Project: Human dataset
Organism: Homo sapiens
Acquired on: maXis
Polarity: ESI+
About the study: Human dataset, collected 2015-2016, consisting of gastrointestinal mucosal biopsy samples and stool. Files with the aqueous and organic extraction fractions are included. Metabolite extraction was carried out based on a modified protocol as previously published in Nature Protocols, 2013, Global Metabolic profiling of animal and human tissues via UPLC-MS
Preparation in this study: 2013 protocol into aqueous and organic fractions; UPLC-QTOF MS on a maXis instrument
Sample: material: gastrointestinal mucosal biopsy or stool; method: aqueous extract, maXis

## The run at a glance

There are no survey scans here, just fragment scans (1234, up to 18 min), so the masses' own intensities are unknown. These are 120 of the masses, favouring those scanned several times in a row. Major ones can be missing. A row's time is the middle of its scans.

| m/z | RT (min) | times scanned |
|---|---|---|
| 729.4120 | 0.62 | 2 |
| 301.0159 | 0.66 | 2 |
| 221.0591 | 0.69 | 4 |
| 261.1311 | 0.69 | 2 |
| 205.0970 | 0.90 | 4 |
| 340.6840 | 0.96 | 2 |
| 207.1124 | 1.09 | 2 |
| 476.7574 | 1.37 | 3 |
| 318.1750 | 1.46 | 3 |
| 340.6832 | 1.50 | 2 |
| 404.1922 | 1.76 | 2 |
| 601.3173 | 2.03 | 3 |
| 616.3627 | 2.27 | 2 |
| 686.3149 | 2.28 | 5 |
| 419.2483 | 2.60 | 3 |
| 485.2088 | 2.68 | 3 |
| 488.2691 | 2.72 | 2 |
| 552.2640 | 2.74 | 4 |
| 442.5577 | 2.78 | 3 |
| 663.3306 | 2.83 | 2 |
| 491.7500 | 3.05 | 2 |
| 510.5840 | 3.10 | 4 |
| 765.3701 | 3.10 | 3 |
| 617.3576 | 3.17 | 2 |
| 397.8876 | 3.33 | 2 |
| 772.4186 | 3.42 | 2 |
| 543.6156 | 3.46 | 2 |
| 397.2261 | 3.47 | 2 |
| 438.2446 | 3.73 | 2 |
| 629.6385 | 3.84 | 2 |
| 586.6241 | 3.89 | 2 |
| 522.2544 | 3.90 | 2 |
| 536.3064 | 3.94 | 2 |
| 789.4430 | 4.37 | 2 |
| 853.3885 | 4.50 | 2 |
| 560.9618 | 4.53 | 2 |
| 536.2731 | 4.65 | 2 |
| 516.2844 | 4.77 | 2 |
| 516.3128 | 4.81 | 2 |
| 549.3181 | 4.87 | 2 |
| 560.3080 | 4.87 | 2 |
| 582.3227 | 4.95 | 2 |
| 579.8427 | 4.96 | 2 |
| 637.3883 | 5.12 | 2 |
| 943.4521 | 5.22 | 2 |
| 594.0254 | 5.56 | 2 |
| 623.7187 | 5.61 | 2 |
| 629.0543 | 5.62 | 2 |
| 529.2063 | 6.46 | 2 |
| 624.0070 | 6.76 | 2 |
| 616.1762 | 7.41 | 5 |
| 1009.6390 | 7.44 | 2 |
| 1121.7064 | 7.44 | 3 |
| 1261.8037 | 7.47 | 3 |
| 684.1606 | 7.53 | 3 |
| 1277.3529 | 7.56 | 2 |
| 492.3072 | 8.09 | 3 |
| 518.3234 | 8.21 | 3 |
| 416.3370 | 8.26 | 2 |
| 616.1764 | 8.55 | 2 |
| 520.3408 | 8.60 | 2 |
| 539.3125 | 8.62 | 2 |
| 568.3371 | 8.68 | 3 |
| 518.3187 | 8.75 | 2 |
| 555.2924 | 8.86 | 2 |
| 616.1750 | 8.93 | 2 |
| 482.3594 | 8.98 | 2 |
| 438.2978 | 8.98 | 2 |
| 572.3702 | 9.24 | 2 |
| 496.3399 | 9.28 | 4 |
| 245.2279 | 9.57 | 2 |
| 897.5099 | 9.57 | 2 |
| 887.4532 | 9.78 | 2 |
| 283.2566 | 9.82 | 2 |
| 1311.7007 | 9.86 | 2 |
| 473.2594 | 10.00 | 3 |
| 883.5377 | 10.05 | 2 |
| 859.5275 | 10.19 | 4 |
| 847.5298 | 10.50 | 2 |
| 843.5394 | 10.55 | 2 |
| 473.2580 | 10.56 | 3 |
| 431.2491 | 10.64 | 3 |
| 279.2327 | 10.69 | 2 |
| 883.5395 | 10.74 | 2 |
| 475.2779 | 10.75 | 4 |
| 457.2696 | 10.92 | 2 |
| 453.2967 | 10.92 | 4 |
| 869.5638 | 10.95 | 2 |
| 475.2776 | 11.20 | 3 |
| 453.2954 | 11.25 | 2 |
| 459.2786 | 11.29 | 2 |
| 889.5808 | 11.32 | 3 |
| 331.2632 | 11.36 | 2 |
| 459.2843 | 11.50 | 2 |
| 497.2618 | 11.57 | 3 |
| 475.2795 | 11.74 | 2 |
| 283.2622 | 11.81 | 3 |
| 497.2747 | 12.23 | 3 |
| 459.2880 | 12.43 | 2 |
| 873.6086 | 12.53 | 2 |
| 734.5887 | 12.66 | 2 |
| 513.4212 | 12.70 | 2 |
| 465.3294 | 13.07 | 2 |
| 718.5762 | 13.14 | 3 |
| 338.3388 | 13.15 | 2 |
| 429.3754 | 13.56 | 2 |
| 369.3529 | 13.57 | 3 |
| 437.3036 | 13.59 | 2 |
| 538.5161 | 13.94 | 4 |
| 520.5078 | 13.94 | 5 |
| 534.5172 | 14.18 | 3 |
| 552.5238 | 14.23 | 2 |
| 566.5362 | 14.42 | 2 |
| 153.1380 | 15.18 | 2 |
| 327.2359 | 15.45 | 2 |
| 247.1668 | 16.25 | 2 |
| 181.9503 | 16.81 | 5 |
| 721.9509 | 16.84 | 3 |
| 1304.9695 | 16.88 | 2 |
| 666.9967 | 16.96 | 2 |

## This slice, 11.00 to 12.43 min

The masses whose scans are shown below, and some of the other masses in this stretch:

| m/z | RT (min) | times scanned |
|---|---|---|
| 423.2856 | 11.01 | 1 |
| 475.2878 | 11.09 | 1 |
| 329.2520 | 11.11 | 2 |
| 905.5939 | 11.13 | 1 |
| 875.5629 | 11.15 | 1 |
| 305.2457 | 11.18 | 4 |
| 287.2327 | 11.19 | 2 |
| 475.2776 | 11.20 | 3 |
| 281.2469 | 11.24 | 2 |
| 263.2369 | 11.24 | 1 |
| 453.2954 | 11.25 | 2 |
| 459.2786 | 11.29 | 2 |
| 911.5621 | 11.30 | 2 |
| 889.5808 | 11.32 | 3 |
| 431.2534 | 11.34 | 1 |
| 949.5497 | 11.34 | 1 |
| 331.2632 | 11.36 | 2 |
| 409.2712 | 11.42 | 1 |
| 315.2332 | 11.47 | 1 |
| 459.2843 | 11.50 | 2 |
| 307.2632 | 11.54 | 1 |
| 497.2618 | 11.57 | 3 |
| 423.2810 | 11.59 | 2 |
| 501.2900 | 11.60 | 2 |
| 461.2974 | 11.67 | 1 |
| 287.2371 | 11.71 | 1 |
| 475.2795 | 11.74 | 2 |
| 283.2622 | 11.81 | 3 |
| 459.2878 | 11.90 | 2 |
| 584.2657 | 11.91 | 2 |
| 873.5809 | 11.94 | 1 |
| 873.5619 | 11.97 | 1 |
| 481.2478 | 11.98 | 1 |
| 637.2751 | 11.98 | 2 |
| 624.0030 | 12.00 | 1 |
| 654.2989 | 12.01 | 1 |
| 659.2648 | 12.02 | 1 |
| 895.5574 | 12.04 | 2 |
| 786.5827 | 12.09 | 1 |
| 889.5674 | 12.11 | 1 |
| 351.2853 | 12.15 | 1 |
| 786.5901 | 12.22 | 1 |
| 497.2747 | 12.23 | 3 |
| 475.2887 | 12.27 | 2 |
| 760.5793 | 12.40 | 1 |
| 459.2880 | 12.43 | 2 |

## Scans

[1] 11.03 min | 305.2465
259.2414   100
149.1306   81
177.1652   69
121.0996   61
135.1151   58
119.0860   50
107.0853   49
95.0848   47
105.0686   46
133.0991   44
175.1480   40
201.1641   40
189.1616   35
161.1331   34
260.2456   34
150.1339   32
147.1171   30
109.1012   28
Ion formula C20H33O2+; adduct and structure open. This scan alone may not settle the call. Much of the strong signal is not assigned to this ion.

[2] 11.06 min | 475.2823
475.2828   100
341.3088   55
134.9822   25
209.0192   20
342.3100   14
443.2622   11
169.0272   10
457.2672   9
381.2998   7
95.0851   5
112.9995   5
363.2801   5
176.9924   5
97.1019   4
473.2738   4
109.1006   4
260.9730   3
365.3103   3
Fragments with one fitting formula: 109.1006 C8H13+, 97.1019 C7H13+, 95.0851 C7H11+. Formula: undetermined. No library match.

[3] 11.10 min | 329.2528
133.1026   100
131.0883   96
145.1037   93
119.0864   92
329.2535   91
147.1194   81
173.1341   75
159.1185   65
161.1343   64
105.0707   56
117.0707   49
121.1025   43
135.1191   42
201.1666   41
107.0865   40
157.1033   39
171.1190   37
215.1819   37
Formula: undetermined. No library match.

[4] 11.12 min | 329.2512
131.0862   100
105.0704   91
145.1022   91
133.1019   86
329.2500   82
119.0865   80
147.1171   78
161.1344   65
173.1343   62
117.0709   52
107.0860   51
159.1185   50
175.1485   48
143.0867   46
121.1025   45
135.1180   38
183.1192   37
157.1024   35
Fragments with one fitting formula: 107.0860 C8H11+, 105.0704 C8H9+. Formula: undetermined. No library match.

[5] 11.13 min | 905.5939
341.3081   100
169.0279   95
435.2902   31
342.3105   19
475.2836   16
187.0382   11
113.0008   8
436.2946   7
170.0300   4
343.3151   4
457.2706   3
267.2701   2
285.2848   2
Ion formula C44H91O14P2+; adduct and structure open. (p = 0.92).
Fragment ions: 187.0382: C11H7O3+ | 475.2836: C31H39O4+

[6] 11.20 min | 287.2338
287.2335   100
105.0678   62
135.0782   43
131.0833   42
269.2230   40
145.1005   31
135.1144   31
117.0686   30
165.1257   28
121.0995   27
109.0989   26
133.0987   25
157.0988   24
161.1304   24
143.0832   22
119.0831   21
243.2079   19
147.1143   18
Precursor loses H2O to 269.2230. Formula: undetermined. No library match.

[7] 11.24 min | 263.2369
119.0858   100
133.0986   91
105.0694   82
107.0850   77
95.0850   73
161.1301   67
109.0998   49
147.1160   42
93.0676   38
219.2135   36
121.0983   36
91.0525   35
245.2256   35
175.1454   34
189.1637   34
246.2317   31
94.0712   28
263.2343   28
Ion formula C18H31O+; adduct and structure open. Another ion of the same compound would help confirm this. Much of the strong signal is not assigned to this ion.

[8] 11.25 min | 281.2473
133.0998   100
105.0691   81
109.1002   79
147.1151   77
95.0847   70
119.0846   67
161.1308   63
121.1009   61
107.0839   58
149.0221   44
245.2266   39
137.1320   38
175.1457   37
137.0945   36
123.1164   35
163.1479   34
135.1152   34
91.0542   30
Ion formula C18H33O2+; adduct and structure open. This scan alone may not settle the call. (p = 0.98).
Fragment ions: 91.0542: C7H7+ | 95.0847: C7H11+ | 105.0691: C8H9+ | 109.1002: C8H13+ | 119.0846: C9H11+ | 121.1009: C9H13+ | 123.1164: C9H15+ | 133.0998: C10H13+ | 137.1320: C10H17+ | 163.1479: C12H19+ | 245.2266: C18H29+

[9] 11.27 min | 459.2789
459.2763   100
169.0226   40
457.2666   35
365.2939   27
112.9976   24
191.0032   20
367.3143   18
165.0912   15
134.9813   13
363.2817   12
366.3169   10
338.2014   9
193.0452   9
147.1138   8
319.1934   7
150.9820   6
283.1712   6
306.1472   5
Formula: undetermined. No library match.

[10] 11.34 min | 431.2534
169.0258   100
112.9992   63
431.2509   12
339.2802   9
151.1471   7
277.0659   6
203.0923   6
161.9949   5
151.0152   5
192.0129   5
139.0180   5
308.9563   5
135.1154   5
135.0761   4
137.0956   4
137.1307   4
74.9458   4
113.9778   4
Fragments with one fitting formula: 151.1471 C11H19+. Ranked ion formulas (unconfirmed): C22H40O6P+ 0.11. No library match.

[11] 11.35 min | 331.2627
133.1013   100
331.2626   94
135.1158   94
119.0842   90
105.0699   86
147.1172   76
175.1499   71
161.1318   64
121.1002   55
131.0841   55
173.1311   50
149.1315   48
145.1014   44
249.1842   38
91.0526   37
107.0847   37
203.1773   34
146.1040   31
Tentatively the lipid FA 22:5 (C22H34O2, [M+H]+). (p = 0.61).
Fragment ions: 105.0699: C8H9+ | 107.0847: C8H11+ | 119.0842: C9H11+ | 121.1002: C9H13+ | 131.0841: C10H11+ | 133.1013: C10H13+ | 135.1158: C10H15+ | 145.1014: C11H13+ | 147.1172: C11H15+ | 149.1315: C11H17+ | 161.1318: C12H17+ | 173.1311: C13H17+ | 249.1842: C16H25O2+ | 331.2626: precursor

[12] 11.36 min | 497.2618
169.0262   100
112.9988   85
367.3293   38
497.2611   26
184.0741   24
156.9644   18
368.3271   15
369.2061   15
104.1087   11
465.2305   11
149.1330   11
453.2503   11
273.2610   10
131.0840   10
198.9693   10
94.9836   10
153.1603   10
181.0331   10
Fragments with one fitting formula: 149.1330 C11H17+. Formula: undetermined. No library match.

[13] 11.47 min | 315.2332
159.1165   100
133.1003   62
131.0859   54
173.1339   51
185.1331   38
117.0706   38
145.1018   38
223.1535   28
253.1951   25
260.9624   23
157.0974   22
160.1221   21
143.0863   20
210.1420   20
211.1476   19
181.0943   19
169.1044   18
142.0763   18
Fragments with one fitting formula: 159.1165 C12H15+, 131.0859 C10H11+, 117.0706 C9H9+. Ranked ion formulas (unconfirmed): C21H31O2+ 0.22. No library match.

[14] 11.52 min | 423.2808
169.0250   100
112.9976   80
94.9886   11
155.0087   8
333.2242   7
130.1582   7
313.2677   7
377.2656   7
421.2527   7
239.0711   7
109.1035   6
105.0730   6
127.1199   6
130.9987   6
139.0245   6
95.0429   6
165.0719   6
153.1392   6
Fragments with one fitting formula: 130.1582 C8H20N+. Formula: undetermined. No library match.

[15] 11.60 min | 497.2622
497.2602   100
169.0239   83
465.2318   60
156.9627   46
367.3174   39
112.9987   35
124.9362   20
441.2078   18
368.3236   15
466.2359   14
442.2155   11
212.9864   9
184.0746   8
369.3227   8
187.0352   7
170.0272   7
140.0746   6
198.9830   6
Formula: undetermined. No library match.

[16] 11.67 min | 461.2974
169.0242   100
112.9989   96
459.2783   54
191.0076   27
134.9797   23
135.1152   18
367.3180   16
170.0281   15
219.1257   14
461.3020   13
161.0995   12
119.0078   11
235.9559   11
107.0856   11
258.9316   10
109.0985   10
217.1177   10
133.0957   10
Fragments with one fitting formula: 133.0957 C5H13N2O2+, 107.0856 C8H11+. Formula: undetermined. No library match.

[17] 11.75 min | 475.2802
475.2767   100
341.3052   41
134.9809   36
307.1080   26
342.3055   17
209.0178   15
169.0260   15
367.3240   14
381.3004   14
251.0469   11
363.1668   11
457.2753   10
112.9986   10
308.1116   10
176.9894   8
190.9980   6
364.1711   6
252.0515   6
[M+Na]+ of C22H45O7P; a weak lead is CCCCCCCCCCCCCCCCCC(=O)OCC(O)COP(=O)(O)OC or something close to it.

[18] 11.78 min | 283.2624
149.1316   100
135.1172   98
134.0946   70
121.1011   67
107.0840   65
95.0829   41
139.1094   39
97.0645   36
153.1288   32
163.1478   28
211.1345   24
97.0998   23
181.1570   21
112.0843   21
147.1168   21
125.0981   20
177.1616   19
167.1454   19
Best ion formula, uncertain: C18H35O2+. This scan alone may not settle the call.

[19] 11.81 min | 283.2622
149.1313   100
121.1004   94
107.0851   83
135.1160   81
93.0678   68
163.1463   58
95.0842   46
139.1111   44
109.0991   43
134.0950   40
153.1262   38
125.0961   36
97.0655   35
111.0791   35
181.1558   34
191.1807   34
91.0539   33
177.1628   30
Best ion formula, uncertain: C18H35O2+. This scan alone may not settle the call.

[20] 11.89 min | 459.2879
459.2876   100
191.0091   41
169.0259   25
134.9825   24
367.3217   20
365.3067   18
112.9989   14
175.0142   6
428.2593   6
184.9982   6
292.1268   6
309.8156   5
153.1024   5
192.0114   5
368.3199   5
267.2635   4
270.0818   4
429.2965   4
Fragments with one fitting formula: 153.1024 C8H13N2O+. Formula: undetermined. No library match.

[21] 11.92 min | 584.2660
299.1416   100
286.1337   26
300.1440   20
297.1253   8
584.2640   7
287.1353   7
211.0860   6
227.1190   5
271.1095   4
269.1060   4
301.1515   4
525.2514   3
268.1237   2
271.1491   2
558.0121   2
Ranked ion formulas (unconfirmed): C23H42N3O14+ 0.26. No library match.

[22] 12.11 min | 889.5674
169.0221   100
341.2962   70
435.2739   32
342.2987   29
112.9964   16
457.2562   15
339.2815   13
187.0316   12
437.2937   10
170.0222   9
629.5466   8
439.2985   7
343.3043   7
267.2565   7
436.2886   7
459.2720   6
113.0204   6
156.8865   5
Best ion formula, uncertain: C45H85NaO13P+. What was isolated is the M+2 isotope of that ion.

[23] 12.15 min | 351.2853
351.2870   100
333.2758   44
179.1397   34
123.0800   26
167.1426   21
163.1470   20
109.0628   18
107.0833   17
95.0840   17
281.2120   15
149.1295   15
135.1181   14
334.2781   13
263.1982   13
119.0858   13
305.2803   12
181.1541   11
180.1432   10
Precursor loses CH2O2 to 305.2803. Fragments with one fitting formula: 119.0858 C9H11+. Formula: undetermined. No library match.

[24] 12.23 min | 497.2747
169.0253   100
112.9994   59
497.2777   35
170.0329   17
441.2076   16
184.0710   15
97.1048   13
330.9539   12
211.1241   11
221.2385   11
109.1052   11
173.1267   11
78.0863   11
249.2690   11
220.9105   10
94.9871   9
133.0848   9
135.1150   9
Formula: undetermined. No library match.

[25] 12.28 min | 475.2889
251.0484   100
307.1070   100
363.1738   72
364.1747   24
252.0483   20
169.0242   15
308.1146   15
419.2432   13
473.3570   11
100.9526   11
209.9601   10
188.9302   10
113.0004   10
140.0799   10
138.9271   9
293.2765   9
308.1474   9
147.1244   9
Fragments with one fitting formula: 147.1244 C5H15N4O+. Formula: undetermined. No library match.

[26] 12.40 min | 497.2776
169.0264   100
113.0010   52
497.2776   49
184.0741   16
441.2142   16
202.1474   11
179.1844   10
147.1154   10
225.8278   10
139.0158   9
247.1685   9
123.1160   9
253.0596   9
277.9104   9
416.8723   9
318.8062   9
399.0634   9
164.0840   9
Precursor loses C4H8 to 441.2142. Fragments with one fitting formula: 123.1160 C9H15+. Formula: undetermined. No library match.

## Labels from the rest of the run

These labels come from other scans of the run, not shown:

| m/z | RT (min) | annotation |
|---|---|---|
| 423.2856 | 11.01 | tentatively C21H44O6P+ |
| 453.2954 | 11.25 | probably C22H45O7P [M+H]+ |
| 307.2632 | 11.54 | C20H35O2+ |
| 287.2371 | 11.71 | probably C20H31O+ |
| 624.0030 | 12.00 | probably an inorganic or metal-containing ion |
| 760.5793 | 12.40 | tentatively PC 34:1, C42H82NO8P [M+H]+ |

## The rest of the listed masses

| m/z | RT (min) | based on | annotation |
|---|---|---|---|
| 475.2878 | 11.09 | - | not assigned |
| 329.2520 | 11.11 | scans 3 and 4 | not assigned |
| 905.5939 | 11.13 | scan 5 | C44H91O14P2+ |
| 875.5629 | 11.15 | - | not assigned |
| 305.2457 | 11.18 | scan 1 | probably C20H33O2+ (the spectrum may be mixed) |
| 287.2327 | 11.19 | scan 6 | not assigned |
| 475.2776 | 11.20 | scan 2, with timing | probably [M+Na]+ of the molecule that gives 453.2954 (C22H45O7P) |
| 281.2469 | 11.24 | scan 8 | probably C18H33O2+ |
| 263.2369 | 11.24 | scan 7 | probably C18H31O+ (the spectrum may be mixed) |
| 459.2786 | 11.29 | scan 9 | not assigned |
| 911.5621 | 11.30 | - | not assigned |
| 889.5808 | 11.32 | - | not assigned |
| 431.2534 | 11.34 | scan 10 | not assigned |
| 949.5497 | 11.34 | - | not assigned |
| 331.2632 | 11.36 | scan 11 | tentatively FA 22:5, C22H34O2 [M+H]+ |
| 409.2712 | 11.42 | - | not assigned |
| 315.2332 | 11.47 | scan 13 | not assigned |
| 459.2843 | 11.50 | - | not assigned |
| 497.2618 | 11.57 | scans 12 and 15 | not assigned |
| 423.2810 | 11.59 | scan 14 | not assigned |
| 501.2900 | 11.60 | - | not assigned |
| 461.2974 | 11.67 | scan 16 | not assigned |
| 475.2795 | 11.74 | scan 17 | tentatively CCCCCCCCCCCCCCCCCC(=O)OCC(O)COP(=O)(O)OC or an isomer, C22H45O7P [M+Na]+ |
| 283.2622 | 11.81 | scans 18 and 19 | tentatively C18H35O2+ |
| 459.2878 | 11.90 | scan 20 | not assigned |
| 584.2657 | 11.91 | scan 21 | not assigned |
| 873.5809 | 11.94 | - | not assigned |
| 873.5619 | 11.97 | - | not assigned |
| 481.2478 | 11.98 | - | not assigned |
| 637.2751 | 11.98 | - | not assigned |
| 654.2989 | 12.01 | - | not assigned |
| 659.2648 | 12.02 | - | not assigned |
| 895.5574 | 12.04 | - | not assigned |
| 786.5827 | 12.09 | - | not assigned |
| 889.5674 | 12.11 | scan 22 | perhaps an isotope peak of C45H85NaO13P+ |
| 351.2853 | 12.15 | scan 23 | not assigned |
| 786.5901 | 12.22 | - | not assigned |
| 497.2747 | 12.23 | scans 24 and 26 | not assigned |
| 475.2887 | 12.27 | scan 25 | not assigned |
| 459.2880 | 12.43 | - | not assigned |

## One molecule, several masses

- At 11.25 min, 2 masses probably come from one molecule, C22H45O7P: 453.2954 [M+H]+ and 475.2776 [M+Na]+.